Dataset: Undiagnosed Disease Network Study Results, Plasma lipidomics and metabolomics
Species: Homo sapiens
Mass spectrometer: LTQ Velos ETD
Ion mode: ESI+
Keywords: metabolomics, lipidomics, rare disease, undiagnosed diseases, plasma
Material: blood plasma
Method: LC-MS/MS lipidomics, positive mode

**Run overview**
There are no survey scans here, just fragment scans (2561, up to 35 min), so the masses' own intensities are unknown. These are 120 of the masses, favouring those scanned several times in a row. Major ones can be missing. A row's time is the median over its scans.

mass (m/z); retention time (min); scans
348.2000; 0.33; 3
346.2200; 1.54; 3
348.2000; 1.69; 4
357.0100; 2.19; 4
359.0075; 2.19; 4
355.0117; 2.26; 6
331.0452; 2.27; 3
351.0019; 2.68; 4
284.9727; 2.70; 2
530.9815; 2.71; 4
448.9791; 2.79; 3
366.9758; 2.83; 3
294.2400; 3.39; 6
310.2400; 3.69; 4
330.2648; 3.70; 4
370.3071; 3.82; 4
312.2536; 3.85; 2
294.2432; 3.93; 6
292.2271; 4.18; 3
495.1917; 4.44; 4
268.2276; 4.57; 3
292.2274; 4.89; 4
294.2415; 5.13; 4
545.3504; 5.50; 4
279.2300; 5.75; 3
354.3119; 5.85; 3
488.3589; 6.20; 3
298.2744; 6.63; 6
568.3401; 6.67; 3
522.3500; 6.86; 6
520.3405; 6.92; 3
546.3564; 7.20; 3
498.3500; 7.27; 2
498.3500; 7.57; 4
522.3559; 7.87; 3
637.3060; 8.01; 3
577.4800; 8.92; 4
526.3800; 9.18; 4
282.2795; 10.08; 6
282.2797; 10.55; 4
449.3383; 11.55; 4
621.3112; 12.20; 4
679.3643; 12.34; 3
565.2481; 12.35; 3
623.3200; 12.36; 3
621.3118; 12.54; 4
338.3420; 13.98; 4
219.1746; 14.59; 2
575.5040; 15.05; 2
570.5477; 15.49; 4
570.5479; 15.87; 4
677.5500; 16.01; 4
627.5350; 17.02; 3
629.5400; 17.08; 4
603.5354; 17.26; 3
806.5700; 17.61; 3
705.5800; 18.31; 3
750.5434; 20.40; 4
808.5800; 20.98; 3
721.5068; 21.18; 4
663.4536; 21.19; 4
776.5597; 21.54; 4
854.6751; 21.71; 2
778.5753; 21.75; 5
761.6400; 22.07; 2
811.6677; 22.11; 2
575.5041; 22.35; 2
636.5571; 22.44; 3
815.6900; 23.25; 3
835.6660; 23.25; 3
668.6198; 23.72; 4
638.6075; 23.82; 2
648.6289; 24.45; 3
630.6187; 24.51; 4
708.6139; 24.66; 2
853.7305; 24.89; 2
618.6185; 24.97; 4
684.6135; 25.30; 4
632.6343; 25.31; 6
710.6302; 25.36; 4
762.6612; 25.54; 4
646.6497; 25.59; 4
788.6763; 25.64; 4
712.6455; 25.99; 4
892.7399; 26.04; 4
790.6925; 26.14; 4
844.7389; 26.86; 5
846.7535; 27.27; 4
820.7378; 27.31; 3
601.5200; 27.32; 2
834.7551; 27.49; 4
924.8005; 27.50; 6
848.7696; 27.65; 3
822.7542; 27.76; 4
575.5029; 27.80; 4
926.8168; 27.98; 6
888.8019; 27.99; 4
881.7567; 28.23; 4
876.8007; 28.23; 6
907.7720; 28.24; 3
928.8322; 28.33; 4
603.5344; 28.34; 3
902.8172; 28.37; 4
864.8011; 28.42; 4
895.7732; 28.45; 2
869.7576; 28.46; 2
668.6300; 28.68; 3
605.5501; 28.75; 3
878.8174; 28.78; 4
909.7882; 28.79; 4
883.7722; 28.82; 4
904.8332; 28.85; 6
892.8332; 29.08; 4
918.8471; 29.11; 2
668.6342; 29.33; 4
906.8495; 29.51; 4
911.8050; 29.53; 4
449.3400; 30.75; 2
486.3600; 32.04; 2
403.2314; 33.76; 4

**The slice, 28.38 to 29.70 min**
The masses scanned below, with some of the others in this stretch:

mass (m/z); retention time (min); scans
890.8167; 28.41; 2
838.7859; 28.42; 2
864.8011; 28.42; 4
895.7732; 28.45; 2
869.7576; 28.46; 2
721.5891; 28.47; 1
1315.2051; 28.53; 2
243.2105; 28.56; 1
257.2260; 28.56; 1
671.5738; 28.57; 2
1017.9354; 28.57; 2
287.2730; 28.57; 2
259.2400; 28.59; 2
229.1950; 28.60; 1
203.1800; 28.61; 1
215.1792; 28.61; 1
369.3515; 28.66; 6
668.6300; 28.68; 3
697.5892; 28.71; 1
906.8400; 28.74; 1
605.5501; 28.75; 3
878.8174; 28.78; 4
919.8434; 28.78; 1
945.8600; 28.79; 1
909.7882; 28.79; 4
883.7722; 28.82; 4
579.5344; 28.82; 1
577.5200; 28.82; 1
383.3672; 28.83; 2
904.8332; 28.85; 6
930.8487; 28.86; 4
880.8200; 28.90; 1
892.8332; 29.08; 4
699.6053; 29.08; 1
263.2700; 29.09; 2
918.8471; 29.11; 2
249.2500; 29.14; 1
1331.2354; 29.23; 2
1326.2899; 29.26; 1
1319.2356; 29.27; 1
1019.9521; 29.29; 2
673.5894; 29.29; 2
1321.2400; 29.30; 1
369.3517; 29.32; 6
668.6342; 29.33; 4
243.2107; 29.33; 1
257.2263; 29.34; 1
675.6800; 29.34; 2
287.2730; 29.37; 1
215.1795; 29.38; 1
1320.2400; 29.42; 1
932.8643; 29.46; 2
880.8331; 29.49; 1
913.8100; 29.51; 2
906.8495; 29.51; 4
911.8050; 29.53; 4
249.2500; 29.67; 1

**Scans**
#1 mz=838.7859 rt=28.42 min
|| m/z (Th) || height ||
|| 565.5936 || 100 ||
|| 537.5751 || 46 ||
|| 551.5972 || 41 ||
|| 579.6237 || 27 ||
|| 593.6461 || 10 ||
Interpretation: Ion C52H104NO6+, likely [M+NH4]+ of C52H100O6; structure open.

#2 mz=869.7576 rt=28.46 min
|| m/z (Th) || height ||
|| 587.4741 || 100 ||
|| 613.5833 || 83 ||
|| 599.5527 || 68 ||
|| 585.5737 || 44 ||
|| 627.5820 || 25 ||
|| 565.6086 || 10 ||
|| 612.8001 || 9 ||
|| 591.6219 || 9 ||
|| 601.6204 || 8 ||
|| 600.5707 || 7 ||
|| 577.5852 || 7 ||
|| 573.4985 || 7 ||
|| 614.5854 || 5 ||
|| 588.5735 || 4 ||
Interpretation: The ion is C54H102NaO6+. A better scan would help confirm this.

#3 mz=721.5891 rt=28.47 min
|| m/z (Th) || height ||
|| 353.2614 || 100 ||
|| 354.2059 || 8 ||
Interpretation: Tentative composition C49H78NaO2+. A better scan would help confirm this.

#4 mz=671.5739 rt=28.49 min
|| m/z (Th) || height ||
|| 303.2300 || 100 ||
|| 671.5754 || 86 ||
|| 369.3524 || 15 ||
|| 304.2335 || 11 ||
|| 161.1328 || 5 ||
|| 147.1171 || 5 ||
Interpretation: A weak lead: CE 18:2, C45H76O2, [M+Na]+. Estimated probability 0.58.
Fragment ions: 147.1171 C11H15+; 161.1328 C12H17+; 303.2300 C18H32NaO2+; 369.3524 C27H45+; 671.5754 C45H76NaO2+ (precursor)

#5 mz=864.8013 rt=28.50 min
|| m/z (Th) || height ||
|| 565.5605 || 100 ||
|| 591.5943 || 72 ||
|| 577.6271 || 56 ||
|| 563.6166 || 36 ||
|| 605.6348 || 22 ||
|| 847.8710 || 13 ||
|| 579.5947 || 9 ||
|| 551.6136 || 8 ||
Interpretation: Tentative composition C54H106NO6+.

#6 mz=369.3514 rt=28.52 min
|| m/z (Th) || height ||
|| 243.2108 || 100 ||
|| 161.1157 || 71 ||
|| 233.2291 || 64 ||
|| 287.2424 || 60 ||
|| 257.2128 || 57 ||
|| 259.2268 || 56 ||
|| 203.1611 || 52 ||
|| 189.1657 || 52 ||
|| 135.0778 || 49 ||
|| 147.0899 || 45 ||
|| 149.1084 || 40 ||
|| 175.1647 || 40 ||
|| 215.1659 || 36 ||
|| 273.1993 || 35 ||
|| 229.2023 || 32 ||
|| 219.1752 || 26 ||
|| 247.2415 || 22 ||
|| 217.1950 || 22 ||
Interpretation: Tentative composition C27H45+. Some main peaks are unassigned, so the spectrum may be mixed.

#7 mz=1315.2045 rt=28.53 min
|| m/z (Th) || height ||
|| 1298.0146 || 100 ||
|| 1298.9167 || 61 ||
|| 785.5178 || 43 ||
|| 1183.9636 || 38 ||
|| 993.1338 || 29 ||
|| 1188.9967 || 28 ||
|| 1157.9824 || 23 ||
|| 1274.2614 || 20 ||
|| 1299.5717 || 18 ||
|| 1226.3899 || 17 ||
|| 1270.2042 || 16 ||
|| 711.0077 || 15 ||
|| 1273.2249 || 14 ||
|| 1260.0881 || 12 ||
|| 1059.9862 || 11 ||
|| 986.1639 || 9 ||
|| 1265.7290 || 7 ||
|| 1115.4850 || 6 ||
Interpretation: The ion is C90H156NO4+. Another ion of the same compound would help confirm this. Some main peaks are unassigned, so the spectrum may be mixed.

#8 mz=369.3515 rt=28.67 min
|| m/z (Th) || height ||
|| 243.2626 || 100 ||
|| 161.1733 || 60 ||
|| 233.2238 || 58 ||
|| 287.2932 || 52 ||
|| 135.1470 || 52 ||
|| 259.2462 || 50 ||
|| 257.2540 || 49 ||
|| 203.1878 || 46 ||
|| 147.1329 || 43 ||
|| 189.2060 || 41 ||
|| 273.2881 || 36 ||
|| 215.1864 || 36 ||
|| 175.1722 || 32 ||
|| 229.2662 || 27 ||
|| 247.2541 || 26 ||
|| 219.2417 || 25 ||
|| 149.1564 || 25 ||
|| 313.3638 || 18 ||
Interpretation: The ion is C27H45+. A better scan would help confirm this. Some main peaks are unassigned, so the spectrum may be mixed.

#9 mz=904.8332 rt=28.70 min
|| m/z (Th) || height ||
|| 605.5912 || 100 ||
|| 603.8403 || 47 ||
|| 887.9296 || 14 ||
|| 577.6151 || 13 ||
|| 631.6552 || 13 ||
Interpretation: Tentative composition C57H110NO6+.

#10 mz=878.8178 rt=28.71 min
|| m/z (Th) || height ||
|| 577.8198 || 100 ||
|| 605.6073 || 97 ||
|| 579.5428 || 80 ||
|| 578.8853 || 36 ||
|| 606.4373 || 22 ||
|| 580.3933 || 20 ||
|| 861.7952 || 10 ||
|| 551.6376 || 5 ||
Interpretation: Tentative composition C55H108NO6+.

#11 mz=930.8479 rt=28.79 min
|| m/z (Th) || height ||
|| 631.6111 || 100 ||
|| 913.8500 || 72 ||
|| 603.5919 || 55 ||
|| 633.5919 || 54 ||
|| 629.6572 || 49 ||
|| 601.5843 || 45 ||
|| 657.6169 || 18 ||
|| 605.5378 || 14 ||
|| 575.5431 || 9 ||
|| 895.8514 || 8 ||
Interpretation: The ion is C59H112NO6+.

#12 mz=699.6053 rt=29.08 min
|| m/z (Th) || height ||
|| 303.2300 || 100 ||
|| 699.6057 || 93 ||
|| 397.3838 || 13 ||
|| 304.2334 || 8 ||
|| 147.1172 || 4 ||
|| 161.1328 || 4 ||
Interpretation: Likely SE 29:1/18:2, CCCCCC=CCC=CCCCCCCCC(=O)OC1CCC2(C)C(=CCC3C2CCC2(C)C(C(C)CCC(CC)C(C)C)CCC32)C1 or a close isomer (C47H80O2, [M+Na]+). Estimated probability 0.79.
Fragment ions: 147.1172 C11H15+; 161.1328 C12H17+; 303.2300 C18H32NaO2+; 397.3838 C29H49+; 699.6057 C47H80NaO2+ (precursor)

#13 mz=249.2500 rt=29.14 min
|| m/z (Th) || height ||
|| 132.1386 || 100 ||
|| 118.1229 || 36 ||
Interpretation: No confident match or formula.

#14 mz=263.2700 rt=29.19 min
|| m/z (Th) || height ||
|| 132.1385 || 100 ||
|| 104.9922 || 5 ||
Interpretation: Tentative composition C14H35N2O2+. Estimated probability 0.74.
Fragment ions: 132.1385 C7H18NO+

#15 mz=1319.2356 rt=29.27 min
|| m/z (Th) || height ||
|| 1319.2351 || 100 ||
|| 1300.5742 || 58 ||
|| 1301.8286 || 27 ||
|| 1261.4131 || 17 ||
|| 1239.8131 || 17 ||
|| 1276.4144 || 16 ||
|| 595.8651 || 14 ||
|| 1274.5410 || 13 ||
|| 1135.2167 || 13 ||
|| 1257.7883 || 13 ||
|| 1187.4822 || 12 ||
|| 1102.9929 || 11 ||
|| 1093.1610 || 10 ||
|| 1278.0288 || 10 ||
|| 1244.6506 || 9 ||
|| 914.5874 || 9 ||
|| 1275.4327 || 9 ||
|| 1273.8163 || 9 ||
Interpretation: The ion is C90H160NO4+. Another ion of the same compound would help confirm this.

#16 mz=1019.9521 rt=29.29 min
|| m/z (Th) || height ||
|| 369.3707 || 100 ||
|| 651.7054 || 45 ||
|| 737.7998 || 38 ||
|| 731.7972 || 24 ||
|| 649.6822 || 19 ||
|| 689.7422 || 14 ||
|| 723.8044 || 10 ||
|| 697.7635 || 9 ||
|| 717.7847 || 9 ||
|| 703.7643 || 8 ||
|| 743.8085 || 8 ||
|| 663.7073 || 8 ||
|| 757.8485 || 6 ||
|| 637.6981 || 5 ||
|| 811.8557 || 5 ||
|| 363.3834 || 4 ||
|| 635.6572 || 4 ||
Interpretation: Tentative composition C72H123O2+. A better scan would help confirm this.

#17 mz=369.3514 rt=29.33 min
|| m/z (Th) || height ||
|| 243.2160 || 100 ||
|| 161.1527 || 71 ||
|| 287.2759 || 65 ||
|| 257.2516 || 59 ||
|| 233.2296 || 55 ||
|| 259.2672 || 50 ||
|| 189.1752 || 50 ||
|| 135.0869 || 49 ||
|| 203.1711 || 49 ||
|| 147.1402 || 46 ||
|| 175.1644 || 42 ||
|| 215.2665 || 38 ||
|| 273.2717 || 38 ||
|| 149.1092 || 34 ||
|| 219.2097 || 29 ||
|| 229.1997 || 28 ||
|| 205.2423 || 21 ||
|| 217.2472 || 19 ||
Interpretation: Tentative composition C27H45+. A better scan would help confirm this. Some main peaks are unassigned, so the spectrum may be mixed.

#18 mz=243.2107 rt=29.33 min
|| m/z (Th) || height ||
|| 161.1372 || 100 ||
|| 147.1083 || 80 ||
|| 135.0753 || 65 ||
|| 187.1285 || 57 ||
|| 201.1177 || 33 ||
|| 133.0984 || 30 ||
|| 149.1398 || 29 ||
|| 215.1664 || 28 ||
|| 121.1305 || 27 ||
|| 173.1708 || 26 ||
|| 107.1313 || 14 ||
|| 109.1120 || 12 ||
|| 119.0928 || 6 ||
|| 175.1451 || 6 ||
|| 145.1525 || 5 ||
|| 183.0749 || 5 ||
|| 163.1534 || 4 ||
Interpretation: The ion is C18H27+. A better scan would help confirm this. Some main peaks are unassigned, so the spectrum may be mixed.

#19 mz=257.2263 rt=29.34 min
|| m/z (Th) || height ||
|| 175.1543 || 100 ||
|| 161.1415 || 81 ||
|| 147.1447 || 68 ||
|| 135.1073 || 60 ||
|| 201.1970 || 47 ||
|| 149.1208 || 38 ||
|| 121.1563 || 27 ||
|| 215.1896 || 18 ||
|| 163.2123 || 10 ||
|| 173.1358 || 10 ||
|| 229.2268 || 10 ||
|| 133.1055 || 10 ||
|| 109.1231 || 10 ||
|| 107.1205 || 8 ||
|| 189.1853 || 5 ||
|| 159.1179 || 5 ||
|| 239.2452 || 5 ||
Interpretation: The ion is C19H29+. A better scan would help confirm this. Some main peaks are unassigned, so the spectrum may be mixed.

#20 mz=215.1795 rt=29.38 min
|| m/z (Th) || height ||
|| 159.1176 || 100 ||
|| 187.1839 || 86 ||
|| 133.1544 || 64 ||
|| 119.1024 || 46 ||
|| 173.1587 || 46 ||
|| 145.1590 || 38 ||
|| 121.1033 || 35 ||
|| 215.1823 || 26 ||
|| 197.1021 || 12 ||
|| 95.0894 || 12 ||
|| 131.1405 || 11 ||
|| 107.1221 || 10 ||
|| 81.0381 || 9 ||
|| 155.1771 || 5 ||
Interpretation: Mass differences fit CO to 187.1839, C4H8 to 159.1176. By mass alone: 159.1176 C12H15+.

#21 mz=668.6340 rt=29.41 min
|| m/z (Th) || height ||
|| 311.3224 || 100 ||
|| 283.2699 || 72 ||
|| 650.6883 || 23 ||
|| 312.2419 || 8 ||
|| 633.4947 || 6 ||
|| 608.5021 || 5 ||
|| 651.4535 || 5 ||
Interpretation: Tentative composition C45H82NO2+. A better scan would help confirm this. Some main peaks are unassigned, so the spectrum may be mixed.

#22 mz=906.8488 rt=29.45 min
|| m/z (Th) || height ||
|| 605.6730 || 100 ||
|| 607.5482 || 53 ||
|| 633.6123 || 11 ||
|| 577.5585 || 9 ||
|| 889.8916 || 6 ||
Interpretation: Tentative composition C57H112NO6+. A better scan would help confirm this.

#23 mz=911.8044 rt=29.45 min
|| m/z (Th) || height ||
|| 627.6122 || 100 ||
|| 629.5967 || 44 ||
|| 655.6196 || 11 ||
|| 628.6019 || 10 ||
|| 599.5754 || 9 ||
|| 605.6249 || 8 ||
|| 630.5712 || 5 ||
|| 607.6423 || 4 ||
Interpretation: The ion is C57H108NaO6+. A better scan would help confirm this.

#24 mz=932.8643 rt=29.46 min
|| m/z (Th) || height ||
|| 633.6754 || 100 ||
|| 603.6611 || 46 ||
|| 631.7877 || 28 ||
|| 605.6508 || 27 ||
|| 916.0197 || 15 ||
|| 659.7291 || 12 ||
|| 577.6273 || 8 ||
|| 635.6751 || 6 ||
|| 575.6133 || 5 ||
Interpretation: The ion is C59H114NO6+. A better scan would help confirm this.

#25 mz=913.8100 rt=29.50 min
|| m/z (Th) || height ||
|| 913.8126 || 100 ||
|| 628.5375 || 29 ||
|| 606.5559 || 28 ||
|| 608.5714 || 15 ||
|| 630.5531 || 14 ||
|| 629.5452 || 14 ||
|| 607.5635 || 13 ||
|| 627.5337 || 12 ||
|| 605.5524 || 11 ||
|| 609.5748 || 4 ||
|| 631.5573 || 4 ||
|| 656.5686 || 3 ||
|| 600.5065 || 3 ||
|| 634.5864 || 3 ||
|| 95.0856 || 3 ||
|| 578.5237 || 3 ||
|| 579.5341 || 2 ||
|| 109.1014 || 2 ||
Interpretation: Tentative composition C57H108NaO6+. The selected precursor is its M+2 isotope peak.

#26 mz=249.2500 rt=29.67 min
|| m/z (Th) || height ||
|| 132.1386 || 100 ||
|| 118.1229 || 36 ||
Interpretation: Not annotated.

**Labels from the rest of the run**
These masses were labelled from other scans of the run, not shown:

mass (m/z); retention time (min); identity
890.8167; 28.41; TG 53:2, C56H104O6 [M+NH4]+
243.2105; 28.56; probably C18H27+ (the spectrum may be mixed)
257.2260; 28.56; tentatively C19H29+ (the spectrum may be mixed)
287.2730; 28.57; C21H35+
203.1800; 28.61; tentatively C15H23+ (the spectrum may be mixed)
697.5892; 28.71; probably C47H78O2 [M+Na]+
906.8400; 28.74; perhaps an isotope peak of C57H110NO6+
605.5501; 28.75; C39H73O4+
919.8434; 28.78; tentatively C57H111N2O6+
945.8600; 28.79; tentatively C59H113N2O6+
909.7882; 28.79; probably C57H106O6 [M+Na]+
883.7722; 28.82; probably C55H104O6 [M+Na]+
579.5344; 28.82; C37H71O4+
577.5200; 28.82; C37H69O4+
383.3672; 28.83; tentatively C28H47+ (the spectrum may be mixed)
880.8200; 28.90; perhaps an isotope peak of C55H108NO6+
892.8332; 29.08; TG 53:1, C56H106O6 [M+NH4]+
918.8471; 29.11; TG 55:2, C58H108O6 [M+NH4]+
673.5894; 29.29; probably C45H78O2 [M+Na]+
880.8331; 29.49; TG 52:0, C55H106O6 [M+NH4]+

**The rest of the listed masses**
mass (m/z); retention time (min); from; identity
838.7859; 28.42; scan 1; probably C52H100O6 [M+NH4]+
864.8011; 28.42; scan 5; tentatively C54H106NO6+
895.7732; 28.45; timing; probably [M+Na]+ of the molecule that gives 890.8167 (TG 53:2)
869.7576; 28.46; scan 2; probably C54H102NaO6+
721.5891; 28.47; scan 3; tentatively C49H78NaO2+
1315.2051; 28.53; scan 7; probably C90H156NO4+ (the spectrum may be mixed)
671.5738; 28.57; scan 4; tentatively CE 18:2, C45H76O2 [M+Na]+
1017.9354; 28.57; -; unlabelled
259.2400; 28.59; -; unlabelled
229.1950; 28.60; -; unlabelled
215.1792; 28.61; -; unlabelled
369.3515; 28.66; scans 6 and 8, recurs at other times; tentatively C27H45+ (the spectrum may be mixed) (perhaps background, or a peak's tail)
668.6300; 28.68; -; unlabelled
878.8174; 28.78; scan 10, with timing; probably [M+NH4]+ of the molecule that gives 883.7722 (C55H104O6)
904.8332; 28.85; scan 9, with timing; probably [M+NH4]+ of the molecule that gives 909.7882 (C57H106O6)
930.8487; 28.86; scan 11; probably C59H112NO6+
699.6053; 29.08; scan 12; likely SE 29:1/18:2 or an isomer, C47H80O2 [M+Na]+
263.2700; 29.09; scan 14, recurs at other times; tentatively C14H35N2O2+ (perhaps background, or a peak's tail)
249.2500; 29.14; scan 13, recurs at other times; unlabelled (perhaps background, or a peak's tail)
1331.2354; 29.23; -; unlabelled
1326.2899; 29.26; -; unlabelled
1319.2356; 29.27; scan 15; probably C90H160NO4+
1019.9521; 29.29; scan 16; tentatively C72H123O2+
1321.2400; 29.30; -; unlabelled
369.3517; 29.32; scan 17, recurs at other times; tentatively C27H45+ (the spectrum may be mixed) (perhaps background, or a peak's tail)
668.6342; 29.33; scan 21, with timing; probably [M+NH4]+ of the molecule that gives 673.5894 (C45H78O2)
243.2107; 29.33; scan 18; probably C18H27+ (the spectrum may be mixed)
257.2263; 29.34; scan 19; probably C19H29+ (the spectrum may be mixed)
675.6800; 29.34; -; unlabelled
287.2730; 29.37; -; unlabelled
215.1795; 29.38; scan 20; unlabelled
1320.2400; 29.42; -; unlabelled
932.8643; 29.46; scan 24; probably C59H114NO6+
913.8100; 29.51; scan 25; perhaps an isotope peak of C57H108NaO6+
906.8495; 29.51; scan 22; tentatively C57H112NO6+
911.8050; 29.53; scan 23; probably C57H108NaO6+
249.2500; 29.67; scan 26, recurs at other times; unlabelled (perhaps background, or a peak's tail)

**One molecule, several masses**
- At 28.41 min, 2 masses probably come from one molecule, TG 53:2 (C56H104O6): 890.8167 [M+NH4]+ and 895.7732 [M+Na]+.
- At 28.79 min, 2 masses probably come from one molecule, C57H106O6: 909.7882 [M+Na]+ and 904.8332 [M+NH4]+.
- At 28.82 min, 2 masses probably come from one molecule, C55H104O6: 883.7722 [M+Na]+ and 878.8174 [M+NH4]+.
- At 29.29 min, 2 masses probably come from one molecule, C45H78O2: 673.5894 [M+Na]+ and 668.6342 [M+NH4]+.